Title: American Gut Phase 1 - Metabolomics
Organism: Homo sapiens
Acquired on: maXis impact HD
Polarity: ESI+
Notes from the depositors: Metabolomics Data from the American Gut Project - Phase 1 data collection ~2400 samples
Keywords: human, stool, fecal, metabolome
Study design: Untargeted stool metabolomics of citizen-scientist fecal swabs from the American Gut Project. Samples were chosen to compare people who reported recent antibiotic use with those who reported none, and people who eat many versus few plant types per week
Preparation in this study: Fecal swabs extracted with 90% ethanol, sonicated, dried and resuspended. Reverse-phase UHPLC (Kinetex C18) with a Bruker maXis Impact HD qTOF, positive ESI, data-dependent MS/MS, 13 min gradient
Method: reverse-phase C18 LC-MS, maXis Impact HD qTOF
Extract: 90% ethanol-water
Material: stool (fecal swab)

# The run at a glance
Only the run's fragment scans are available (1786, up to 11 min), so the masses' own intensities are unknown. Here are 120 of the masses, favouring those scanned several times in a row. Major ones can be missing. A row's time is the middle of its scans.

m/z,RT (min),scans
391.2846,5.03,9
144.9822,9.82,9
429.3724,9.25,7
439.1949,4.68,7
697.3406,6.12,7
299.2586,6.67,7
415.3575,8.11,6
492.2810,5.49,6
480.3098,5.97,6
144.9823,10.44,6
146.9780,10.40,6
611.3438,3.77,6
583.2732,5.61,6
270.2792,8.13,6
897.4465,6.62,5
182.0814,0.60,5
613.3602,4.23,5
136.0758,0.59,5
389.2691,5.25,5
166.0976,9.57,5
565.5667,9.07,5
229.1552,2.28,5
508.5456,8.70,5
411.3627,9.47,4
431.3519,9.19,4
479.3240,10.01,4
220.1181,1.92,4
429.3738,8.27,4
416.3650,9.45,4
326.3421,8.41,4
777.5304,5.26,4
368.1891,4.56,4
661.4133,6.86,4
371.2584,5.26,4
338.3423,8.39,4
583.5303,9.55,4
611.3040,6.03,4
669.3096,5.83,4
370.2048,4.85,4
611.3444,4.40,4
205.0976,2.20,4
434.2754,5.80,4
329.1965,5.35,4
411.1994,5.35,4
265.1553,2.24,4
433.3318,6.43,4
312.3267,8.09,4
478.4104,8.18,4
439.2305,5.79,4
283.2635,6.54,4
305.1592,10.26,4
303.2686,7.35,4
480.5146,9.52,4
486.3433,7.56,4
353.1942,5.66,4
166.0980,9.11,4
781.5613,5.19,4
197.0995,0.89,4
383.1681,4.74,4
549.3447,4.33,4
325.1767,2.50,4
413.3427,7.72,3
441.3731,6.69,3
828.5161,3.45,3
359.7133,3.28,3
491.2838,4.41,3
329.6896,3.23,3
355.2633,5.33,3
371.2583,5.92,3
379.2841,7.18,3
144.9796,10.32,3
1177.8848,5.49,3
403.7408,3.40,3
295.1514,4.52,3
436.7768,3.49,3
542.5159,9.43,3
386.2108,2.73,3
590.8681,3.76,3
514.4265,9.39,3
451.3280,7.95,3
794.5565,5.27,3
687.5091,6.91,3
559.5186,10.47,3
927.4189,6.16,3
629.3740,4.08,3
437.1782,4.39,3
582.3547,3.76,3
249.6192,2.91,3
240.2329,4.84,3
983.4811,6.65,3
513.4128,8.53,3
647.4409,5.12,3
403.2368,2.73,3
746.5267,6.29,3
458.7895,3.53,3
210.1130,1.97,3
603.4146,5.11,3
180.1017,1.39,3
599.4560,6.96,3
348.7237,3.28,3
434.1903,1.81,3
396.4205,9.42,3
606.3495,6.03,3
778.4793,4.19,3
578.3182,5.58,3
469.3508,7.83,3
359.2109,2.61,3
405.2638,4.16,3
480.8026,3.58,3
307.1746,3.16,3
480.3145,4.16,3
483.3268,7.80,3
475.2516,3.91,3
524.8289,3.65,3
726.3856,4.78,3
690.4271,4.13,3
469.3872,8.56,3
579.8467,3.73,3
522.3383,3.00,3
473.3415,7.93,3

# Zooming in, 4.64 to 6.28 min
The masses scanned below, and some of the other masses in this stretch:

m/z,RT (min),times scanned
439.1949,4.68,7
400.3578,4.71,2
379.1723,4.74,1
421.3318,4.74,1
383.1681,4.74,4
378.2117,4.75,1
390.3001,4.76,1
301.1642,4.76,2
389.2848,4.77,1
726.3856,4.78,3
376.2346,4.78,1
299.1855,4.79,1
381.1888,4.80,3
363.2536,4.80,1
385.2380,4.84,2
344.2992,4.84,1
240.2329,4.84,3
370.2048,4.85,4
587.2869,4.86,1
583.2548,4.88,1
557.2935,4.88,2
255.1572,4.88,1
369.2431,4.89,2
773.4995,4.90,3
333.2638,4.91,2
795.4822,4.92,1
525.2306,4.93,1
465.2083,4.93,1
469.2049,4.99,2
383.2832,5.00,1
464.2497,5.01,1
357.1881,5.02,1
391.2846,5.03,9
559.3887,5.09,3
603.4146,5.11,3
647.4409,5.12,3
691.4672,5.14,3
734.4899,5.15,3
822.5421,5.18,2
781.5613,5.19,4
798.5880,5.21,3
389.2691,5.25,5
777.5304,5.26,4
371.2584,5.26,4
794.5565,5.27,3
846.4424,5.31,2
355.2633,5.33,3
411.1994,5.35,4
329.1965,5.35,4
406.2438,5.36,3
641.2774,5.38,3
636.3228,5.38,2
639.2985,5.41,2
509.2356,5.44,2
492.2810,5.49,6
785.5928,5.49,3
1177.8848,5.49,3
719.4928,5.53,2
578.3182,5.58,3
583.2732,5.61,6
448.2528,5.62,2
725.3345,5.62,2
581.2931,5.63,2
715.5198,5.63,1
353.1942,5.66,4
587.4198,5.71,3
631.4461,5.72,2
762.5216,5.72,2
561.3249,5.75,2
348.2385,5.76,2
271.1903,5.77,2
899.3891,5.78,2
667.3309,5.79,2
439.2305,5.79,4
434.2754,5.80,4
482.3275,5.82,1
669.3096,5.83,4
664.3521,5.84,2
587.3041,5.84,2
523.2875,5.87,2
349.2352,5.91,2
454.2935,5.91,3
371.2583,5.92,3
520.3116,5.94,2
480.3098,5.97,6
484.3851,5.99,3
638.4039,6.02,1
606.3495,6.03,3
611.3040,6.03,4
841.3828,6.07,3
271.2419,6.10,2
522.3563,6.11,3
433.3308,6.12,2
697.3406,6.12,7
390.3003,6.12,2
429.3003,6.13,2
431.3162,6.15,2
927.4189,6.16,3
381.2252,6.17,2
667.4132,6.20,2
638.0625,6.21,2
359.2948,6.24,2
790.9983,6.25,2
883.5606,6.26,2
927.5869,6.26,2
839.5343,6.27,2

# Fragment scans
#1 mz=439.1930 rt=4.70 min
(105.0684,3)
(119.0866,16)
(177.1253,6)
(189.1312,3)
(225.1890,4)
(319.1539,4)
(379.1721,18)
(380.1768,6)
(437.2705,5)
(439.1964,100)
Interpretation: Mass differences fit C2H4O2 to 379.1721. Peaks explained: 379.1721 C18H28NaO7+, 177.1253 C10H18NaO+, 119.0866 C9H11+. Ion formula probably C20H32NaO9+.

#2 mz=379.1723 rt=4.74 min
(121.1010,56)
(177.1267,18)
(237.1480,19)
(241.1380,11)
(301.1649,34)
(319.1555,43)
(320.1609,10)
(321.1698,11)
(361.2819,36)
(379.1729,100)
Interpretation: Ion formula probably C18H28NaO7+.

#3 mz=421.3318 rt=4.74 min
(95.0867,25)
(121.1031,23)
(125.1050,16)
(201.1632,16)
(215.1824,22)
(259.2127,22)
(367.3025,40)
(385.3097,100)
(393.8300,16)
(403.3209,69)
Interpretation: Mass differences fit 3 H2O to 367.3025. By mass alone: 95.0867 C7H11+. No formula scored well. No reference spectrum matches.

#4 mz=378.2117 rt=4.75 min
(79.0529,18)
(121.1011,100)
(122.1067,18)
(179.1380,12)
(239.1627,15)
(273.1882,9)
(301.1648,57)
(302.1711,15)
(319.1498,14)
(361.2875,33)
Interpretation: Likely formula C17H28O8 ([M+NH4]+, ion C17H32NO8+). This scan alone may not settle the call.
Candidates for C17H28O8 [M+NH4]+, with the chance of each:
  [5-acetyloxy-3,3-bis(2-acetyloxyethyl)pentyl] acetate, CC(=O)OCCC(CCOC(C)=O)(CCOC(C)=O)CCOC(C)=O, p=0.13
  4,6,8-triacetyloxynonan-2-yl acetate, CC(=O)OC(C)CC(CC(CC(C)OC(C)=O)OC(C)=O)OC(C)=O, p=0.10
  [(2R,3R,4R,5S)-3,4,5-triacetyloxynonan-2-yl] acetate, CCCCC(OC(C)=O)C(OC(C)=O)C(OC(C)=O)C(C)OC(C)=O, p=0.05
  none of these, p=0.72

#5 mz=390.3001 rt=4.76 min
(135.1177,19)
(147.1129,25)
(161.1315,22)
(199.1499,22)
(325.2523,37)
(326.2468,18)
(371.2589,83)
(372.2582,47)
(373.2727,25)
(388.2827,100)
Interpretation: By mass alone: 147.1129 C6H15N2O2+, 135.1177 C10H15+. No formula scored well. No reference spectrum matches.

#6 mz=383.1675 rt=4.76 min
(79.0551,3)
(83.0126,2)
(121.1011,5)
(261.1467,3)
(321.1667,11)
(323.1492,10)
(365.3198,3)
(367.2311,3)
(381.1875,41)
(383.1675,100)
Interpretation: Elutes with scan 4, and the two masses fit one molecule, C17H28O8, as [M+NH4]+ there and [M+Na]+ here. The ion is then C17H28NaO8+.

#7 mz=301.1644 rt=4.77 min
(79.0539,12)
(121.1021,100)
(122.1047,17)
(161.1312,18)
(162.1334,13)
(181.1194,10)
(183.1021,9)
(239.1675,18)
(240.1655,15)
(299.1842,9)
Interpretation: Mass differences fit C6H12O6 to 121.1021. Ion formula probably C15H25O6+.

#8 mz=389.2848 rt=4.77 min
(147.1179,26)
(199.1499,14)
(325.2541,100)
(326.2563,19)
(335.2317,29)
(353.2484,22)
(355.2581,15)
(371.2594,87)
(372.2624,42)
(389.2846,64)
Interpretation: By mass alone: 147.1179 C11H15+. No formula scored well. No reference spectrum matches.

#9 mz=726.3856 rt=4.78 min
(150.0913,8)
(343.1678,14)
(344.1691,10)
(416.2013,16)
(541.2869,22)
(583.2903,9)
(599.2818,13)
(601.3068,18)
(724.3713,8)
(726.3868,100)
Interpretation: No formula scored well. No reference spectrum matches.

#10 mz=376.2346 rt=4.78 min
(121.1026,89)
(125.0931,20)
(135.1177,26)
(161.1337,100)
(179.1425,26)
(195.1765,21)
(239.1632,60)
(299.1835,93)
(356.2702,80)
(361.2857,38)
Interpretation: Ion formula probably C18H34NO7+. This scan alone may not settle the call.

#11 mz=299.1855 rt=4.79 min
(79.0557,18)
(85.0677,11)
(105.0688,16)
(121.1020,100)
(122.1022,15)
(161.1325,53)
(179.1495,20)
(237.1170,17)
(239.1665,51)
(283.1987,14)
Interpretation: Mass differences fit C2H4O2 to 239.1665. Assigned ions: 239.1665 C14H23O3+, 161.1325 C12H17+, 121.1020 C9H13+. Likely formula C16H26O5 ([M+H]+, ion C16H27O5+).
Candidates for C16H26O5 [M+H]+, with the chance of each:
  COC1OC(OC(C)=O)C23OCCC2C(C)CCC3C1C, p=0.31
  3-O-formyl inonotic acid A, CC(=CCCC(C)C(=O)O)C1CCC(C)(O)C(OC=O)C1, p=0.03
  none of these, p=0.66

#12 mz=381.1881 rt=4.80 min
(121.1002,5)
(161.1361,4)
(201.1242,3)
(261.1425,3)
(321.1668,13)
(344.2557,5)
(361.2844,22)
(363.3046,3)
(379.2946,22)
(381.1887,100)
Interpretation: Mass differences fit C2H4O2 to 321.1668, C6H12O6 to 201.1242. Likely formula C18H30O7 ([M+Na]+, ion C18H30NaO7+).

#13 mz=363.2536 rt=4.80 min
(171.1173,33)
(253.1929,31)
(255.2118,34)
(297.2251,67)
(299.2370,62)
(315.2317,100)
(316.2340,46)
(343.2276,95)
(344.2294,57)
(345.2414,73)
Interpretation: The ion is C22H35O4+. This scan alone may not settle the call.

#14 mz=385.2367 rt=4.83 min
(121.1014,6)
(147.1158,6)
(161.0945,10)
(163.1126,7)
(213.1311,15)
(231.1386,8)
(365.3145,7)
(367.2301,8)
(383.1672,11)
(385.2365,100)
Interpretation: Fragment formulas: 367.2301 C24H31O3+, 231.1386 C15H19O2+, 163.1126 C11H15O+, 121.1014 C9H13+. Ion formula probably C24H33O4+.

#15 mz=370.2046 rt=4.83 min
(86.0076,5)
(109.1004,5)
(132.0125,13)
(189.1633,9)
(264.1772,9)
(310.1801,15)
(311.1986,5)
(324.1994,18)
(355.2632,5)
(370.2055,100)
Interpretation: Mass differences fit CH2O2 to 324.1994. Peaks explained: 324.1994 C18H30NO2S+, 264.1772 C19H22N+, 132.0125 C4H6NO2S+. Ion formula probably C19H32NO4S+.

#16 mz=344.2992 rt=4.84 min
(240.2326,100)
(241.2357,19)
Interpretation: The ion is C19H39N2O3+. What was isolated is the M+1 isotope of that ion.

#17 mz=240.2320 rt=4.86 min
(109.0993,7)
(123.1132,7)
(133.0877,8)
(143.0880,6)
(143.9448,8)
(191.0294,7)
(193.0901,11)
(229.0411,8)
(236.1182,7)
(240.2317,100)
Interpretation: Ion formula probably C15H30NO+. This scan alone may not settle the call.

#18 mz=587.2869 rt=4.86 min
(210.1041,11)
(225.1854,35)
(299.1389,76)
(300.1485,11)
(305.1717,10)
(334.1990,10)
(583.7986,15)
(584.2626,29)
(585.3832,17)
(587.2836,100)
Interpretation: No formula scored well. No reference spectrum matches.

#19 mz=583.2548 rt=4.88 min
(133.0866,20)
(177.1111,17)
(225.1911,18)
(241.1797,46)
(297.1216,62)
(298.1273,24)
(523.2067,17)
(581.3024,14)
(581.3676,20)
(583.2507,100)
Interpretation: No formula scored well. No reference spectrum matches.

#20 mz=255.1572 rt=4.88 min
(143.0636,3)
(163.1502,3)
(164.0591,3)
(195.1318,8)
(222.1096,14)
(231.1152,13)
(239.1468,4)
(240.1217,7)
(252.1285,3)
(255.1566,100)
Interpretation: Ion formula probably C12H24NaO4+. This scan alone may not settle the call.

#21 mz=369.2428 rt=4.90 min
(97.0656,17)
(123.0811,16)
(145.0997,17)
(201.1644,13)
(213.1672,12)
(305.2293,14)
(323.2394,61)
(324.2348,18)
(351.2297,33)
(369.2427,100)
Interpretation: Mass differences fit CH2O2 to 323.2394, CH2O2 + H2O to 305.2293. Ion formula probably C24H33O3+.

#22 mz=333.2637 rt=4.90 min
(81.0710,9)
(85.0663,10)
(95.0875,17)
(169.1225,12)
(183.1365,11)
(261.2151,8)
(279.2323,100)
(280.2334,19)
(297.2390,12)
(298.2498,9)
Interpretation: Mass differences fit 3 H2O to 279.2323. Likely formula C18H36O5 ([M+H]+, ion C18H37O5+). This scan alone may not settle the call.

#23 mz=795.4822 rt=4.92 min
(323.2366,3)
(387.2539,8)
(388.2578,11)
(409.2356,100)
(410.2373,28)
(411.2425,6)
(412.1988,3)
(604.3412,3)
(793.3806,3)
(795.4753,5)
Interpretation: Ion formula probably C48H68NaO8+.

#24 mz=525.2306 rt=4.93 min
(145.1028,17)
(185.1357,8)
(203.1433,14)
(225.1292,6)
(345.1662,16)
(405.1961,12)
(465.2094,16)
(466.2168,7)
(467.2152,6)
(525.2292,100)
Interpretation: Mass differences fit C2H4O2 to 465.2094. Ion formula probably C24H38NaO11+. This scan alone may not settle the call.

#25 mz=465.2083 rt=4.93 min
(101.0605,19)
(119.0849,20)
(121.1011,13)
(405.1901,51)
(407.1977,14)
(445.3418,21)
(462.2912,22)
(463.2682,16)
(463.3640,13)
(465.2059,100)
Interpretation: Mass differences fit C2H4O2 to 405.1901. By mass alone: 121.1011 C9H13+, 101.0605 C5H9O2+. No formula scored well. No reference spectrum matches.

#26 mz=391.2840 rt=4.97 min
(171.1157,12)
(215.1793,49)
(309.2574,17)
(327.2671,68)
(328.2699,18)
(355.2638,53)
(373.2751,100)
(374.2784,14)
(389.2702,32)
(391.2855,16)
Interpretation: Mass differences fit H2O to 373.2751, 2 H2O to 355.2638. Tentatively 12-Ketolithocholic acid, CC(CCC(=O)O)C1CCC2C3CCC4CC(O)CCC4(C)C3CC(=O)C12C or a related isomer (C24H38O4, [M+H]+). Likely class: Steroids and steroid derivatives.
Candidates for C24H38O4 [M+H]+, with the chance of each:
  12-Ketolithocholic acid, CC(CCC(=O)O)C1CCC2C3CCC4CC(O)CCC4(C)C3CC(=O)C12C, p=0.16
  3beta-Hydroxy-11-oxo-5beta-cholan-24-oic Acid, CC(CCC(=O)O)C1CCC2C3CCC4CC(O)CCC4(C)C3C(=O)CC12C, p=0.05
  3a,7k-chenodeoxy-cholic-acid, CC(CCC(=O)O)C1CCC2C3C(=O)CC4CC(O)CCC4(C)C3CCC12C, p=0.04
  none of these, p=0.75

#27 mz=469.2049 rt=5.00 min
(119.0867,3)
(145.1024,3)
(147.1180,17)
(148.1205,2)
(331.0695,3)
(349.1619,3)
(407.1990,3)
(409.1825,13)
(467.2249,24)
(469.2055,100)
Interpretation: The ion is C21H34NaO10+. This scan alone may not settle the call.

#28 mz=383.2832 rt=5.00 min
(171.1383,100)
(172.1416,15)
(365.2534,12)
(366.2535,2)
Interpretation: Likely formula C18H36O7 ([M+NH4]+, ion C18H40NO7+). What was isolated is the M+1 isotope of that ion.

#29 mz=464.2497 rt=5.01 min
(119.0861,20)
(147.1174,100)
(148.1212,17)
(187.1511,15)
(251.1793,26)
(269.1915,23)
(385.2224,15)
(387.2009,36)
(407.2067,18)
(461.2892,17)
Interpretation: Likely formula C21H34O10 ([M+NH4]+, ion C21H38NO10+). This scan alone may not settle the call.

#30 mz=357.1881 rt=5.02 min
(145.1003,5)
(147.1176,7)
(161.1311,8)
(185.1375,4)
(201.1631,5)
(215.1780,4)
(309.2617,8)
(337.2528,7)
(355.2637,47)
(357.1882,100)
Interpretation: By mass alone: 147.1176 C11H15+. No formula scored well. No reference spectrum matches.

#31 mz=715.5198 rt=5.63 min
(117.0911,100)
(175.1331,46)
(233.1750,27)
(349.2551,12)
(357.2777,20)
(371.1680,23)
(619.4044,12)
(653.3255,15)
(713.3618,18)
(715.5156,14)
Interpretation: Peaks explained: 349.2551 C25H33O+, 233.1750 C12H25O4+, 175.1331 C9H19O3+, 117.0911 C6H13O2+. The ion is C36H75O13+.
Candidates for C36H74O13 [M+H]+, with the chance of each:
  PPG (12), CC(O)COC(C)COC(C)COC(C)COC(C)COC(C)COC(C)COC(C)COC(C)COC(C)COC(C)COC(C)CO, p=0.15
  OCCCOCCCOCCCOCCCOCCCOCCCOCCCOCCCOCCCOCCCOCCCOCCCO, p=0.14
  COCCOCCCOCCCOCCCOCCCOCCCOCCCOCCCOCCCOCCCOCCCOCCCO, p=0.08
  CCCCCCCCCCCCOCCOCCOCCOCCOCCOCCOCCOCCOCCOCCOCCOCCO, p=0.03
  none of these, p=0.60

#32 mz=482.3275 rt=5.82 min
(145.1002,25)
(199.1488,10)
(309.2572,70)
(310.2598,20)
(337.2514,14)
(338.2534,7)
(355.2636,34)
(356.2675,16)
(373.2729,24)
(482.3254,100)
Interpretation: The ion is C30H44NO4+. Likely class: Steroids and steroid derivatives.

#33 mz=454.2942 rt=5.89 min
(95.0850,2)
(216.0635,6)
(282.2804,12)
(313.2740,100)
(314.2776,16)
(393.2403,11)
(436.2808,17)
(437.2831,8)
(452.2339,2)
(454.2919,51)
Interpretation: Fragments are those of a lysophosphatidylethanolamine. Mass fits LPE 16:0, C21H44NO7P, as [M+H]+.

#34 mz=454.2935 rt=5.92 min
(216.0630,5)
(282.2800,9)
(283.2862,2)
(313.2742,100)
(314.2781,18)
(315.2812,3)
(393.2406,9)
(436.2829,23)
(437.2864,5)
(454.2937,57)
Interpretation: Assigned ions: 436.2829 C21H43NO6P+, 393.2406 C19H38O6P+, 313.2742 C19H37O3+, 282.2800 C18H36NO+, 216.0630 C5H15NO6P+. Level 3: LPE 16:0 | C21H44NO7P | [M+H]+.

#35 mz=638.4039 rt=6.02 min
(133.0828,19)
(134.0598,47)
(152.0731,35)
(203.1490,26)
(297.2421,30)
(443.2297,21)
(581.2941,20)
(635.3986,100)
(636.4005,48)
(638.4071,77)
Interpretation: Ion formula probably C38H56NO7+. This scan alone may not settle the call.

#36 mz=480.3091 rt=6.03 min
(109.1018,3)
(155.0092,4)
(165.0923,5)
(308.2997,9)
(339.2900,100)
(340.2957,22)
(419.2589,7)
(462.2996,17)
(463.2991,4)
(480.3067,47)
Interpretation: Fragments are those of a lysophosphatidylethanolamine. Mass fits LPE 18:1, C23H46NO7P, as [M+H]+.

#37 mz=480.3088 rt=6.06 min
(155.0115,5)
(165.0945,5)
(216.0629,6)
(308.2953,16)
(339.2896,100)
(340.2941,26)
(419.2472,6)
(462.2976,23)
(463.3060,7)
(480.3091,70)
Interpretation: LPE 18:1, C23H46NO7P, [M+H]+; lysophosphatidylethanolamine by its class-specific fragments. Double-bond position and branching are not determined.

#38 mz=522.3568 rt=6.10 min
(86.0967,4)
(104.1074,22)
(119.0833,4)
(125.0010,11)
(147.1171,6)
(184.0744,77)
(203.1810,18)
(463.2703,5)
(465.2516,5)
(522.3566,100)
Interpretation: lysophosphatidylcholine; LPC 18:1; C26H52NO7P; [M+H]+.

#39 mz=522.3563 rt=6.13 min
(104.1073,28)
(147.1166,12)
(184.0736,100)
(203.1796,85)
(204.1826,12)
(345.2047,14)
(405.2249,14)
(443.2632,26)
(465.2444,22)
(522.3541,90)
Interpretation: lysophosphatidylcholine; LPC 18:1; C26H52NO7P; [M+H]+.

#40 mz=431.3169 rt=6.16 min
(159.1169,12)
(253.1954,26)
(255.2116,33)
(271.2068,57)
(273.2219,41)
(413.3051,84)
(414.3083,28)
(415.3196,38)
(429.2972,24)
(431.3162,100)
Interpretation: The ion is C27H43O4+.

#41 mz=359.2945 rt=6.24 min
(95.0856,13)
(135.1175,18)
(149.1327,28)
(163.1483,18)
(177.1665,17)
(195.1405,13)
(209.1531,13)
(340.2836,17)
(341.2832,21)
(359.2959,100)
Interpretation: The ion is C24H39O2+.

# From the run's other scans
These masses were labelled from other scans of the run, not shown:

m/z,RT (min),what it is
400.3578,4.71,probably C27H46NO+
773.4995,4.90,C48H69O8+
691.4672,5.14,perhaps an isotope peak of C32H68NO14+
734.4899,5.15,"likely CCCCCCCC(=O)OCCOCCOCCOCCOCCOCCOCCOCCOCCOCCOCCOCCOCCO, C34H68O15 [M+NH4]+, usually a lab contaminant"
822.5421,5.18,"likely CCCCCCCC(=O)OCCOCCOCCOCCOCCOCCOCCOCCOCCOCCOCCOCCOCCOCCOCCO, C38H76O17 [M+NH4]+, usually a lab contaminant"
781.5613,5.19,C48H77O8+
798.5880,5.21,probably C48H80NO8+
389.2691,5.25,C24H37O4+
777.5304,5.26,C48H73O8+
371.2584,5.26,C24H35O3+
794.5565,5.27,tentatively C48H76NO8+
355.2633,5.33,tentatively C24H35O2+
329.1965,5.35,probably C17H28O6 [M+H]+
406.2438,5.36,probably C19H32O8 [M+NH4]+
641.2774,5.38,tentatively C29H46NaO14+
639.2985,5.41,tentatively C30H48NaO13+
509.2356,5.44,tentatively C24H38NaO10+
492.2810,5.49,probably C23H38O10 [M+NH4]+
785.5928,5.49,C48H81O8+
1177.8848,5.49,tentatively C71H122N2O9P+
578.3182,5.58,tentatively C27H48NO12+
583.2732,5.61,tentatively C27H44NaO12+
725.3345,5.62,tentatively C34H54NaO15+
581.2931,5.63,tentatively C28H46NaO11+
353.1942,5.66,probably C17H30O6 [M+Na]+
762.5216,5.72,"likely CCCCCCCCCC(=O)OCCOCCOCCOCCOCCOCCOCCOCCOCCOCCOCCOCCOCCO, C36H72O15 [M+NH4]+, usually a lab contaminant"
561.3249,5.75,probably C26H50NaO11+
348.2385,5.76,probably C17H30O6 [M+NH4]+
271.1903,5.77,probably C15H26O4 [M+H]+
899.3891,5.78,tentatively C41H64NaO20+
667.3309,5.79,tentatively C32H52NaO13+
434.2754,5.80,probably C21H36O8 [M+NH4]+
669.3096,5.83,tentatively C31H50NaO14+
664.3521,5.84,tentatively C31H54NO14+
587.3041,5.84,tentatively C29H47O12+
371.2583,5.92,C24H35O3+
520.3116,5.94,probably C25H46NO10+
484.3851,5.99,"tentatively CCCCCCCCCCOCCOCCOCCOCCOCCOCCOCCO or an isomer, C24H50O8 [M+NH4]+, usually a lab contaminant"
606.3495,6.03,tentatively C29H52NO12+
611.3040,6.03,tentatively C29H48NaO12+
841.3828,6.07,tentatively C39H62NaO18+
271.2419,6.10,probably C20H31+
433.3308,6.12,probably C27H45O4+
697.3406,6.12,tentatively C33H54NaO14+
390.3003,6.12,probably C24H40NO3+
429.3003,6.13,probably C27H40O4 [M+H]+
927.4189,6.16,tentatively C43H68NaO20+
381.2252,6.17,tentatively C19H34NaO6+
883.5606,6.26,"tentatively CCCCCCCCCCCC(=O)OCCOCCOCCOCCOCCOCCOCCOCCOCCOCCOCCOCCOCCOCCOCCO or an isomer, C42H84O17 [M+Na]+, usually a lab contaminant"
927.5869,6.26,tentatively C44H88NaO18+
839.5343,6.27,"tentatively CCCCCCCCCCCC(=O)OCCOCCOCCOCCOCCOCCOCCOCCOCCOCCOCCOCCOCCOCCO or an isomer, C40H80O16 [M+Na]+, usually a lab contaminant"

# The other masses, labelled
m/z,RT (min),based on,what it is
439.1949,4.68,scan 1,tentatively C20H32NaO9+
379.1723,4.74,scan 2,tentatively C18H28NaO7+
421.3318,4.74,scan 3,unknown
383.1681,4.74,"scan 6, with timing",probably [M+Na]+ of the molecule that gives 378.2117 (C17H28O8)
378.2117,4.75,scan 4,probably C17H28O8 [M+NH4]+
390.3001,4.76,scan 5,unknown
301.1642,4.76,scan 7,tentatively C15H25O6+
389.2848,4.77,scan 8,unknown
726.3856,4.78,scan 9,unknown
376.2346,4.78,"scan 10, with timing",probably [M+NH4]+ of the molecule that gives 381.1888 (C18H30O7)
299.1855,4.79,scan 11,probably C16H26O5 [M+H]+
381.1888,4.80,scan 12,probably C18H30O7 [M+Na]+
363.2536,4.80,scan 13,probably C22H35O4+
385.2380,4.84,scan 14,tentatively C24H33O4+
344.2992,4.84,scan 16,perhaps an isotope peak of C19H39N2O3+
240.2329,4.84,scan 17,tentatively C15H30NO+
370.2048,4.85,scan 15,tentatively C19H32NO4S+
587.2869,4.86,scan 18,unknown
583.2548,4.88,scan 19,unknown
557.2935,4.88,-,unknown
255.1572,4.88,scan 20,tentatively C12H24NaO4+
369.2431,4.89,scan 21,tentatively C24H33O3+
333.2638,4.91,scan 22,probably C18H36O5 [M+H]+
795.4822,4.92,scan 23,tentatively C48H68NaO8+
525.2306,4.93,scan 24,tentatively C24H38NaO11+
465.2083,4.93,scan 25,unknown
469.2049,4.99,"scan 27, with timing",probably [M+Na]+ of the molecule that gives 464.2497 (C21H34O10)
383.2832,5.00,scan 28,perhaps an isotope peak of C18H40NO7+
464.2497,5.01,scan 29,probably C21H34O10 [M+NH4]+
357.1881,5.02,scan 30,unknown
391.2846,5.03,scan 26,"tentatively 12-Ketolithocholic acid or an isomer, C24H38O4 [M+H]+"
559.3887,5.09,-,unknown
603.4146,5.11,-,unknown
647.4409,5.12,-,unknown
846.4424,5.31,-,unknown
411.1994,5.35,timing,probably [M+Na]+ of the molecule that gives 406.2438 (C19H32O8)
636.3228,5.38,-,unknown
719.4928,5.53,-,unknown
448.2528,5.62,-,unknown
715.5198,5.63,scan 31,C36H75O13+
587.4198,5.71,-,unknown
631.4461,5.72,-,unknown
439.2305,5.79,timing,probably [M+Na]+ of the molecule that gives 434.2754 (C21H36O8)
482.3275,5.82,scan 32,C30H44NO4+
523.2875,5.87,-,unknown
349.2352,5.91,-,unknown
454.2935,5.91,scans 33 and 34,"LPE 16:0, C21H44NO7P [M+H]+"
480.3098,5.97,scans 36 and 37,"LPE 18:1, C23H46NO7P [M+H]+"
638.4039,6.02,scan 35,tentatively C38H56NO7+
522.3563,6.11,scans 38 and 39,"LPC 18:1, C26H52NO7P [M+H]+"
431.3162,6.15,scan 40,C27H43O4+
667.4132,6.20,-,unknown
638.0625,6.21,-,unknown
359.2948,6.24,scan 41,C24H39O2+
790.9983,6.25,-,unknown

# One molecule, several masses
- At 4.75 min, 2 masses probably come from one molecule, C17H28O8: 378.2117 [M+NH4]+ and 383.1681 [M+Na]+.
- At 4.80 min, 2 masses probably come from one molecule, C18H30O7: 381.1888 [M+Na]+ and 376.2346 [M+NH4]+.
- At 5.01 min, 2 masses probably come from one molecule, C21H34O10: 464.2497 [M+NH4]+ and 469.2049 [M+Na]+.
- At 5.36 min, 2 masses probably come from one molecule, C19H32O8: 406.2438 [M+NH4]+ and 411.1994 [M+Na]+.
- At 5.80 min, 2 masses probably come from one molecule, C21H36O8: 434.2754 [M+NH4]+ and 439.2305 [M+Na]+.